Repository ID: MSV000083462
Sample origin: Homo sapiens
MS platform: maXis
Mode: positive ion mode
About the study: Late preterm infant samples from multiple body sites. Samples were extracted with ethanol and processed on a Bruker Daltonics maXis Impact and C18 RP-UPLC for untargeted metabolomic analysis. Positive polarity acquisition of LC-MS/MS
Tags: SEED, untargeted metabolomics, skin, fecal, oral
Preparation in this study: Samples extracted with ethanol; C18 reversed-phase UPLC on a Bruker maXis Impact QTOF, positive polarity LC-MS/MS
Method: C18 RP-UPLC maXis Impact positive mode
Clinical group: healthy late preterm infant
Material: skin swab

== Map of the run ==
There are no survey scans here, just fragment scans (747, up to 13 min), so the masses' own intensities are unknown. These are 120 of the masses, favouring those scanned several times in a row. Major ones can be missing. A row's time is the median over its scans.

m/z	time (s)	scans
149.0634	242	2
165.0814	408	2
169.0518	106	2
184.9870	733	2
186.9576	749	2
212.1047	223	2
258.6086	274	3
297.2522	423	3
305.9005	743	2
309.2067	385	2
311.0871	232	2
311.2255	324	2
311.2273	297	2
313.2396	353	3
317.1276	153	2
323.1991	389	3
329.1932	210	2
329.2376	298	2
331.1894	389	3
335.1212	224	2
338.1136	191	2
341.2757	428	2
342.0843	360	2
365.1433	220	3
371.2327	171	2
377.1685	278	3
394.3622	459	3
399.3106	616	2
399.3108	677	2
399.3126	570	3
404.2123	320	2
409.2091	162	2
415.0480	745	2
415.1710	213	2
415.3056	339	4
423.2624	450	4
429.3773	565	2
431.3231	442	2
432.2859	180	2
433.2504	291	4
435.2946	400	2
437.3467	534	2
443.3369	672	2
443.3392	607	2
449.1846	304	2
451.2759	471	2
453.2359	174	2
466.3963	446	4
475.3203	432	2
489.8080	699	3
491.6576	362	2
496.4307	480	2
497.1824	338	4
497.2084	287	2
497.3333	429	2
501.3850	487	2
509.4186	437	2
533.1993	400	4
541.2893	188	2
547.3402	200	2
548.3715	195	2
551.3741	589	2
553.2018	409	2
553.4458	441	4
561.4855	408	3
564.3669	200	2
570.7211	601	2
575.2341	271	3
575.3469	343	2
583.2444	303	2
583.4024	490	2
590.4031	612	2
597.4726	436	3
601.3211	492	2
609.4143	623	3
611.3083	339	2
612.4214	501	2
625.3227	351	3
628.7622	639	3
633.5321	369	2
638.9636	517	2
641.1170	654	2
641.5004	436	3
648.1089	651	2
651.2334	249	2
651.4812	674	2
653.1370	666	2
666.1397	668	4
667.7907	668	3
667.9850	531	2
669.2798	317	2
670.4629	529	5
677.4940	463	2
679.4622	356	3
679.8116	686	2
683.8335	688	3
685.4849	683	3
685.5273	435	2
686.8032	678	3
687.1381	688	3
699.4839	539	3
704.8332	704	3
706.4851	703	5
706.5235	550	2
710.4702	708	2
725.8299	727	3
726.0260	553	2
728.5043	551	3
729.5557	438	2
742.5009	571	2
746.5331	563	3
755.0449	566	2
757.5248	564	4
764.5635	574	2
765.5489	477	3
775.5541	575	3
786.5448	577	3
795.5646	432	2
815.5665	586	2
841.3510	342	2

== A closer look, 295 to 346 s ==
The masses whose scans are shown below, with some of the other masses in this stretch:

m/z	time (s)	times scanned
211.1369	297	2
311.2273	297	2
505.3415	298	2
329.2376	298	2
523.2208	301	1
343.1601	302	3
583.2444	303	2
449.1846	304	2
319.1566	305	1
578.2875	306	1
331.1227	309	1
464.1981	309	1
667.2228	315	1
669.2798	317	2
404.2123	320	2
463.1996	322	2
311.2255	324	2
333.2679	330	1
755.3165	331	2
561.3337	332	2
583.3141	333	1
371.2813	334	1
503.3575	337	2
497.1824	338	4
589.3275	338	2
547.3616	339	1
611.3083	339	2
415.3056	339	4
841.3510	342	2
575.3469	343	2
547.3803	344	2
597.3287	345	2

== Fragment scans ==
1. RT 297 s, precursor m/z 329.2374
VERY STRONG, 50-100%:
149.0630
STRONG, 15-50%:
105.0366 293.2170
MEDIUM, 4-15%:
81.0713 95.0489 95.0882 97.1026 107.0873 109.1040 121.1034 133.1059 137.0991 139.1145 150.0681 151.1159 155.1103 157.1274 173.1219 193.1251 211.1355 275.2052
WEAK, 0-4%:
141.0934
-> Losses from the precursor: 2 H2O to 293.2170. By mass alone: 107.0873 C8H11+, 97.1026 C7H13+, 81.0713 C6H9+.

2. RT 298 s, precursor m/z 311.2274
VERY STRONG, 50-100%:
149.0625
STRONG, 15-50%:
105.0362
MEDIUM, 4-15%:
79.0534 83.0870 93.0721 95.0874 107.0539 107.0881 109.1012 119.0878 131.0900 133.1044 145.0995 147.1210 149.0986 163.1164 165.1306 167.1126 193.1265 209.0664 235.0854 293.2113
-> By mass alone: 95.0874 C7H11+, 83.0870 C6H11+.

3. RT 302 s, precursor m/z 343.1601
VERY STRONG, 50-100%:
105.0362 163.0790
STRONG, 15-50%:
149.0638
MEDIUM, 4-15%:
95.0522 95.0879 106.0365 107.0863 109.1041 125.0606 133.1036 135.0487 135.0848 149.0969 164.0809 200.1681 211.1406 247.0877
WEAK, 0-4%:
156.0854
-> Tentative composition C20H24ClN2O+. A better scan would help confirm this. Some main peaks are unassigned, so the spectrum may be mixed.

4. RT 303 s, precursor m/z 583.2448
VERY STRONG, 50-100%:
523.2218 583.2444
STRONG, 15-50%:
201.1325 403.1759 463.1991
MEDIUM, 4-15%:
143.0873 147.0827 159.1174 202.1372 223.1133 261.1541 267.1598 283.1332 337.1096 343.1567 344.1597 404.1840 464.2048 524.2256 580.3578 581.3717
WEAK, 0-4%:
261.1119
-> Tentative composition C28H39O13+. A better scan would help confirm this. Estimated probability 0.60.
Peaks:
583.2444 = C28H39O13+ precursor
523.2218 = C26H35O11+ (loss of C2H4O2)
463.1991 = C24H31O9+ (loss of C4H8O4)
403.1759 = C22H27O7+ (loss of C6H12O6)
337.1096 = C13H21O10+
283.1332 = C18H19O3+
267.1598 = C15H23O4+
261.1119 = C15H17O4+
223.1133 = C16H15O+
159.1174 = C12H15+
143.0873 = C11H11+

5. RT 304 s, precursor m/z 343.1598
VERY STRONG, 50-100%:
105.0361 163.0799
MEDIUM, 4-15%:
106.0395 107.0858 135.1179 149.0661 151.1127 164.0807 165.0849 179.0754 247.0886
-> Tentative composition C20H24ClN2O+. A better scan would help confirm this. Some main peaks are unassigned, so the spectrum may be mixed.

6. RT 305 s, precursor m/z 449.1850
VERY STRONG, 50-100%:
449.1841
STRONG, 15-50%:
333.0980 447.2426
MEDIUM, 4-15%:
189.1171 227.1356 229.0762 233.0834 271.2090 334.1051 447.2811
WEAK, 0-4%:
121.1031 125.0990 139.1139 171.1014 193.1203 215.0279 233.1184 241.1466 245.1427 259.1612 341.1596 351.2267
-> By mass alone: 139.1139 C9H15O+, 121.1031 C9H13+.

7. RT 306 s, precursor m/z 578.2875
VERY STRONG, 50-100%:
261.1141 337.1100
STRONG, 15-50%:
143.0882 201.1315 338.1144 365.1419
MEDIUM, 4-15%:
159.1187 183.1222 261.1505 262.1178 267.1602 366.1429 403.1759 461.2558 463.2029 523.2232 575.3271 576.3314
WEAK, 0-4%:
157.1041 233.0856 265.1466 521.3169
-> Tentative composition C26H44NO13+. A better scan would help confirm this. Estimated probability 0.69.
Peaks:
365.1419 = C15H25O10+
337.1100 = C13H21O10+
267.1602 = C15H23O4+
261.1505 = C16H21O3+
261.1141 = C15H17O4+
159.1187 = C12H15+

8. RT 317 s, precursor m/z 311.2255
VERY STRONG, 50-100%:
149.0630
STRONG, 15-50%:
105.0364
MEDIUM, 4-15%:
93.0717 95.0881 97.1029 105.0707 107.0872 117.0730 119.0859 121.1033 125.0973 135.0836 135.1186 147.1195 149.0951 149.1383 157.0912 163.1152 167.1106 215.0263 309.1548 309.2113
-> Ion formula C18H31O4+; adduct and structure open. A better scan would help confirm this. Some main peaks are unassigned, so the spectrum may be mixed.

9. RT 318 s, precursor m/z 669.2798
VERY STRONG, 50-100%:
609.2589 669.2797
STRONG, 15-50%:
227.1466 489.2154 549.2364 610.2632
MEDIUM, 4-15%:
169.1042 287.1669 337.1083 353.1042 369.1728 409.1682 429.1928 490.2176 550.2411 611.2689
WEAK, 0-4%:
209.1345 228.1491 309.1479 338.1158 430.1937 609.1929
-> Tentative composition C30H46NaO15+. Estimated probability 0.69.
Peaks:
669.2797 = C30H46NaO15+ precursor
369.1728 = C15H29O10+
287.1669 = C18H23O3+
209.1345 = C16H17+

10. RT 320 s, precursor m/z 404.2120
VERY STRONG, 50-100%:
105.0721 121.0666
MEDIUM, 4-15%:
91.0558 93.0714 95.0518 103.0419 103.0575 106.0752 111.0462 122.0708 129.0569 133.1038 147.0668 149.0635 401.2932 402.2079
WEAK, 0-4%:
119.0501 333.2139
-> By mass alone: 111.0462 C6H7O2+, 93.0714 C7H9+.

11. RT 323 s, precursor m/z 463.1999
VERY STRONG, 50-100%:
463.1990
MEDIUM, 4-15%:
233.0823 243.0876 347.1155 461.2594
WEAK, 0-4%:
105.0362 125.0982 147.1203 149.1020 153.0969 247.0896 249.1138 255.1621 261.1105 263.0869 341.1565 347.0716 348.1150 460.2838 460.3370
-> Tentative composition C22H32NaO9+. A better scan would help confirm this.

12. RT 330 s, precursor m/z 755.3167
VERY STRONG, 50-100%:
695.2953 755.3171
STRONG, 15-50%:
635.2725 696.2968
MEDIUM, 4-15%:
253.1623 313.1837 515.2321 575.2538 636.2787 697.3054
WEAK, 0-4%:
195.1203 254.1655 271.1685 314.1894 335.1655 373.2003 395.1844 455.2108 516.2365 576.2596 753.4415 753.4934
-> Tentative composition C34H52NaO17+. Estimated probability 0.67.
Peaks:
755.3171 = C34H52NaO17+ precursor
253.1623 = C11H25O6+

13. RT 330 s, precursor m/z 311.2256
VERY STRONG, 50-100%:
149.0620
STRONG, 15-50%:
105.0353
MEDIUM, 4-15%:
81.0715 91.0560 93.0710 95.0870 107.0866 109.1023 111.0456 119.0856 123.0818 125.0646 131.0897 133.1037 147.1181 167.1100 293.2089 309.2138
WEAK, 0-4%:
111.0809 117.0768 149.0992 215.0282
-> Ion formula C18H31O4+; adduct and structure open. Some main peaks are unassigned, so the spectrum may be mixed.

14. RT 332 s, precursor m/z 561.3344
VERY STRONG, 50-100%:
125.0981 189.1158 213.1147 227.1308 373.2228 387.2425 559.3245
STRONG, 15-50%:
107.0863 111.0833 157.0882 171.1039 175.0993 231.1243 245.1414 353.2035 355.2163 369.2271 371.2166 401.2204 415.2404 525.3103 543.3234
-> Tentative composition C28H49O11+.
Peaks:
543.3234 = C28H47O10+ (loss of H2O)
525.3103 = C28H45O9+ (loss of 2 H2O)
401.2204 = C20H33O8+ (loss of C8H16O3)
387.2425 = C20H35O7+ (loss of C8H14O4)
373.2228 = C19H33O7+ (loss of C9H16O4)
369.2271 = C20H33O6+ (loss of C8H16O5)
355.2163 = C19H31O6+
245.1414 = C12H21O5+
231.1243 = C11H19O5+
227.1308 = C12H19O4+
213.1147 = C11H17O4+
171.1039 = C9H15O3+
125.0981 = C8H13O+
107.0863 = C8H11+

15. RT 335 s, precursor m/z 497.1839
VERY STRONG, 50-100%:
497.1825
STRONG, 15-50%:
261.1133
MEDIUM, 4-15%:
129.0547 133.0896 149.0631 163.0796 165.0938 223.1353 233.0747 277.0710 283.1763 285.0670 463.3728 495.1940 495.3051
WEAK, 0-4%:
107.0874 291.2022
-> C25H30NaO9+; most likely C25H30O9 as [M+Na]+. No structure assigned. Estimated probability 0.80. Likely class: Benzene and substituted derivatives. A better scan would help confirm this.
Peaks:
497.1825 = C25H30NaO9+ precursor
223.1353 = C13H19O3+
129.0547 = C6H9O3+
107.0874 = C8H11+

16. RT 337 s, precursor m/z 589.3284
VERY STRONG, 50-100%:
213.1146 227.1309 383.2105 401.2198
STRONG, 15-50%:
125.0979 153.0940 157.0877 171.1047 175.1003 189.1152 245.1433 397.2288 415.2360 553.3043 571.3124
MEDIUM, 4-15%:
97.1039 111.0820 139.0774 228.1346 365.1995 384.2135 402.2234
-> Tentative composition C29H49O12+. Another ion of the same compound would help confirm this. Estimated probability 0.79.
Peaks:
571.3124 = C29H47O11+ (loss of H2O)
553.3043 = C29H45O10+ (loss of 2 H2O)
415.2360 = C21H35O8+ (loss of C8H14O4)
401.2198 = C20H33O8+ (loss of C9H16O4)
383.2105 = C20H31O7+
365.1995 = C20H29O6+
227.1309 = C12H19O4+
213.1146 = C11H17O4+
157.0877 = C8H13O3+
139.0774 = C8H11O2+
125.0979 = C8H13O+
111.0820 = C7H11O+

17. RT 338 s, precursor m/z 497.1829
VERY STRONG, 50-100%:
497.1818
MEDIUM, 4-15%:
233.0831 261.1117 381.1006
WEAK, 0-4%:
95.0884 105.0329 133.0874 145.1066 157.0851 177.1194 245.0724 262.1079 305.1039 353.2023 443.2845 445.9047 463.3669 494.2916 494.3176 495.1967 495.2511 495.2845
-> Ion formula C25H30NaO9+; adduct and structure open. A better scan would help confirm this.

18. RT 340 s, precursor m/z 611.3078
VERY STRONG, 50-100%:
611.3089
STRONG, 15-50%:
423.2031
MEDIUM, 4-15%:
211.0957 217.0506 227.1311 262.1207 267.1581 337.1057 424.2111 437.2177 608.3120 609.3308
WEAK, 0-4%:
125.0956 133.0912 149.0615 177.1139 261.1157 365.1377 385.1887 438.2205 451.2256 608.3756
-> Tentative composition C29H48NaO12+.
Peaks:
611.3089 = C29H48NaO12+ precursor
385.1887 = C19H29O8+
261.1157 = C15H17O4+
217.0506 = C12H9O4+
177.1139 = C8H17O4+
149.0615 = C9H9O2+

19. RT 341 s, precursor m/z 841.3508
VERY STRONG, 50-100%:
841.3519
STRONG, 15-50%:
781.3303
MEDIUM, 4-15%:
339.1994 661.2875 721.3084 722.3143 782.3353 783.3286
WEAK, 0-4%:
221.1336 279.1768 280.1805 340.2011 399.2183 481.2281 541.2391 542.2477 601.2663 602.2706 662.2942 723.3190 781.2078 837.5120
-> Losses from the precursor: C2H4O2 to 781.3303, C6H12O6 to 661.2875.

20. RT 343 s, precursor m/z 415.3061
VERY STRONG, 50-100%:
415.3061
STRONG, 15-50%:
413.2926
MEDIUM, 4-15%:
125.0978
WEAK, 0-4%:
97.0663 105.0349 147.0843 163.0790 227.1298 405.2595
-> Formula candidates: C23H43O6+, score 0.61. The first would be C23H42O6 as [M+H]+. Under C23H43O6+: fragment formulas: 227.1298 C12H19O4+, 125.0978 C8H13O+, 105.0349 C7H5O+, 97.0663 C6H9O+.

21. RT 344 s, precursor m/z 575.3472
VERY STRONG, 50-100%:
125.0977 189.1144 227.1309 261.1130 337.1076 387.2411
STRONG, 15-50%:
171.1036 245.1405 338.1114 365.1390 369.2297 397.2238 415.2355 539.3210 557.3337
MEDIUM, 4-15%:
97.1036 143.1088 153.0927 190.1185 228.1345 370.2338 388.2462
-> Tentative composition C29H51O11+.
Peaks:
557.3337 = C29H49O10+ (loss of H2O)
539.3210 = C29H47O9+ (loss of 2 H2O)
415.2355 = C21H35O8+ (loss of C8H16O3)
397.2238 = C21H33O7+ (loss of C8H18O4)
387.2411 = C20H35O7+ (loss of C9H16O4)
369.2297 = C20H33O6+
261.1130 = C15H17O4+
245.1405 = C12H21O5+
227.1309 = C12H19O4+
189.1144 = C9H17O4+
171.1036 = C9H15O3+
153.0927 = C9H13O2+
143.1088 = C8H15O2+
125.0977 = C8H13O+

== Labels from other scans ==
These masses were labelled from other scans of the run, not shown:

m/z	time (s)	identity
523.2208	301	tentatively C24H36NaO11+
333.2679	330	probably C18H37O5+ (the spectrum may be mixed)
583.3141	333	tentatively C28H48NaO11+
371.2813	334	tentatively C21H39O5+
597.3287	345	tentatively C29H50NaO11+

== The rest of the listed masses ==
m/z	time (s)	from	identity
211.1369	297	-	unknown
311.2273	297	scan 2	unknown
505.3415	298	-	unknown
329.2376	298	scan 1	unknown
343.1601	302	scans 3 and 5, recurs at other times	tentatively C20H24ClN2O+ (the spectrum may be mixed) (perhaps background, or a peak's tail)
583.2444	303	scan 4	tentatively C28H39O13+
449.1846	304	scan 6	unknown
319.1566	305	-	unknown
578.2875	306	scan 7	tentatively C26H44NO13+
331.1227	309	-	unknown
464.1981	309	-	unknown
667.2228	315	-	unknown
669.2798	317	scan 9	tentatively C30H46NaO15+
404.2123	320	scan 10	unknown
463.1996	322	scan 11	tentatively C22H32NaO9+
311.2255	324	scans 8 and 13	probably C18H31O4+ (the spectrum may be mixed)
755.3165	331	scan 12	tentatively C34H52NaO17+
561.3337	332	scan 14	tentatively C28H49O11+
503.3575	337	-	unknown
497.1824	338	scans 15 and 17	probably C25H30O9 [M+Na]+
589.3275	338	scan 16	tentatively C29H49O12+
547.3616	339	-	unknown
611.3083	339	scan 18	tentatively C29H48NaO12+
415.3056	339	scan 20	unknown
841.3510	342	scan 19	unknown
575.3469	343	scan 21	tentatively C29H51O11+
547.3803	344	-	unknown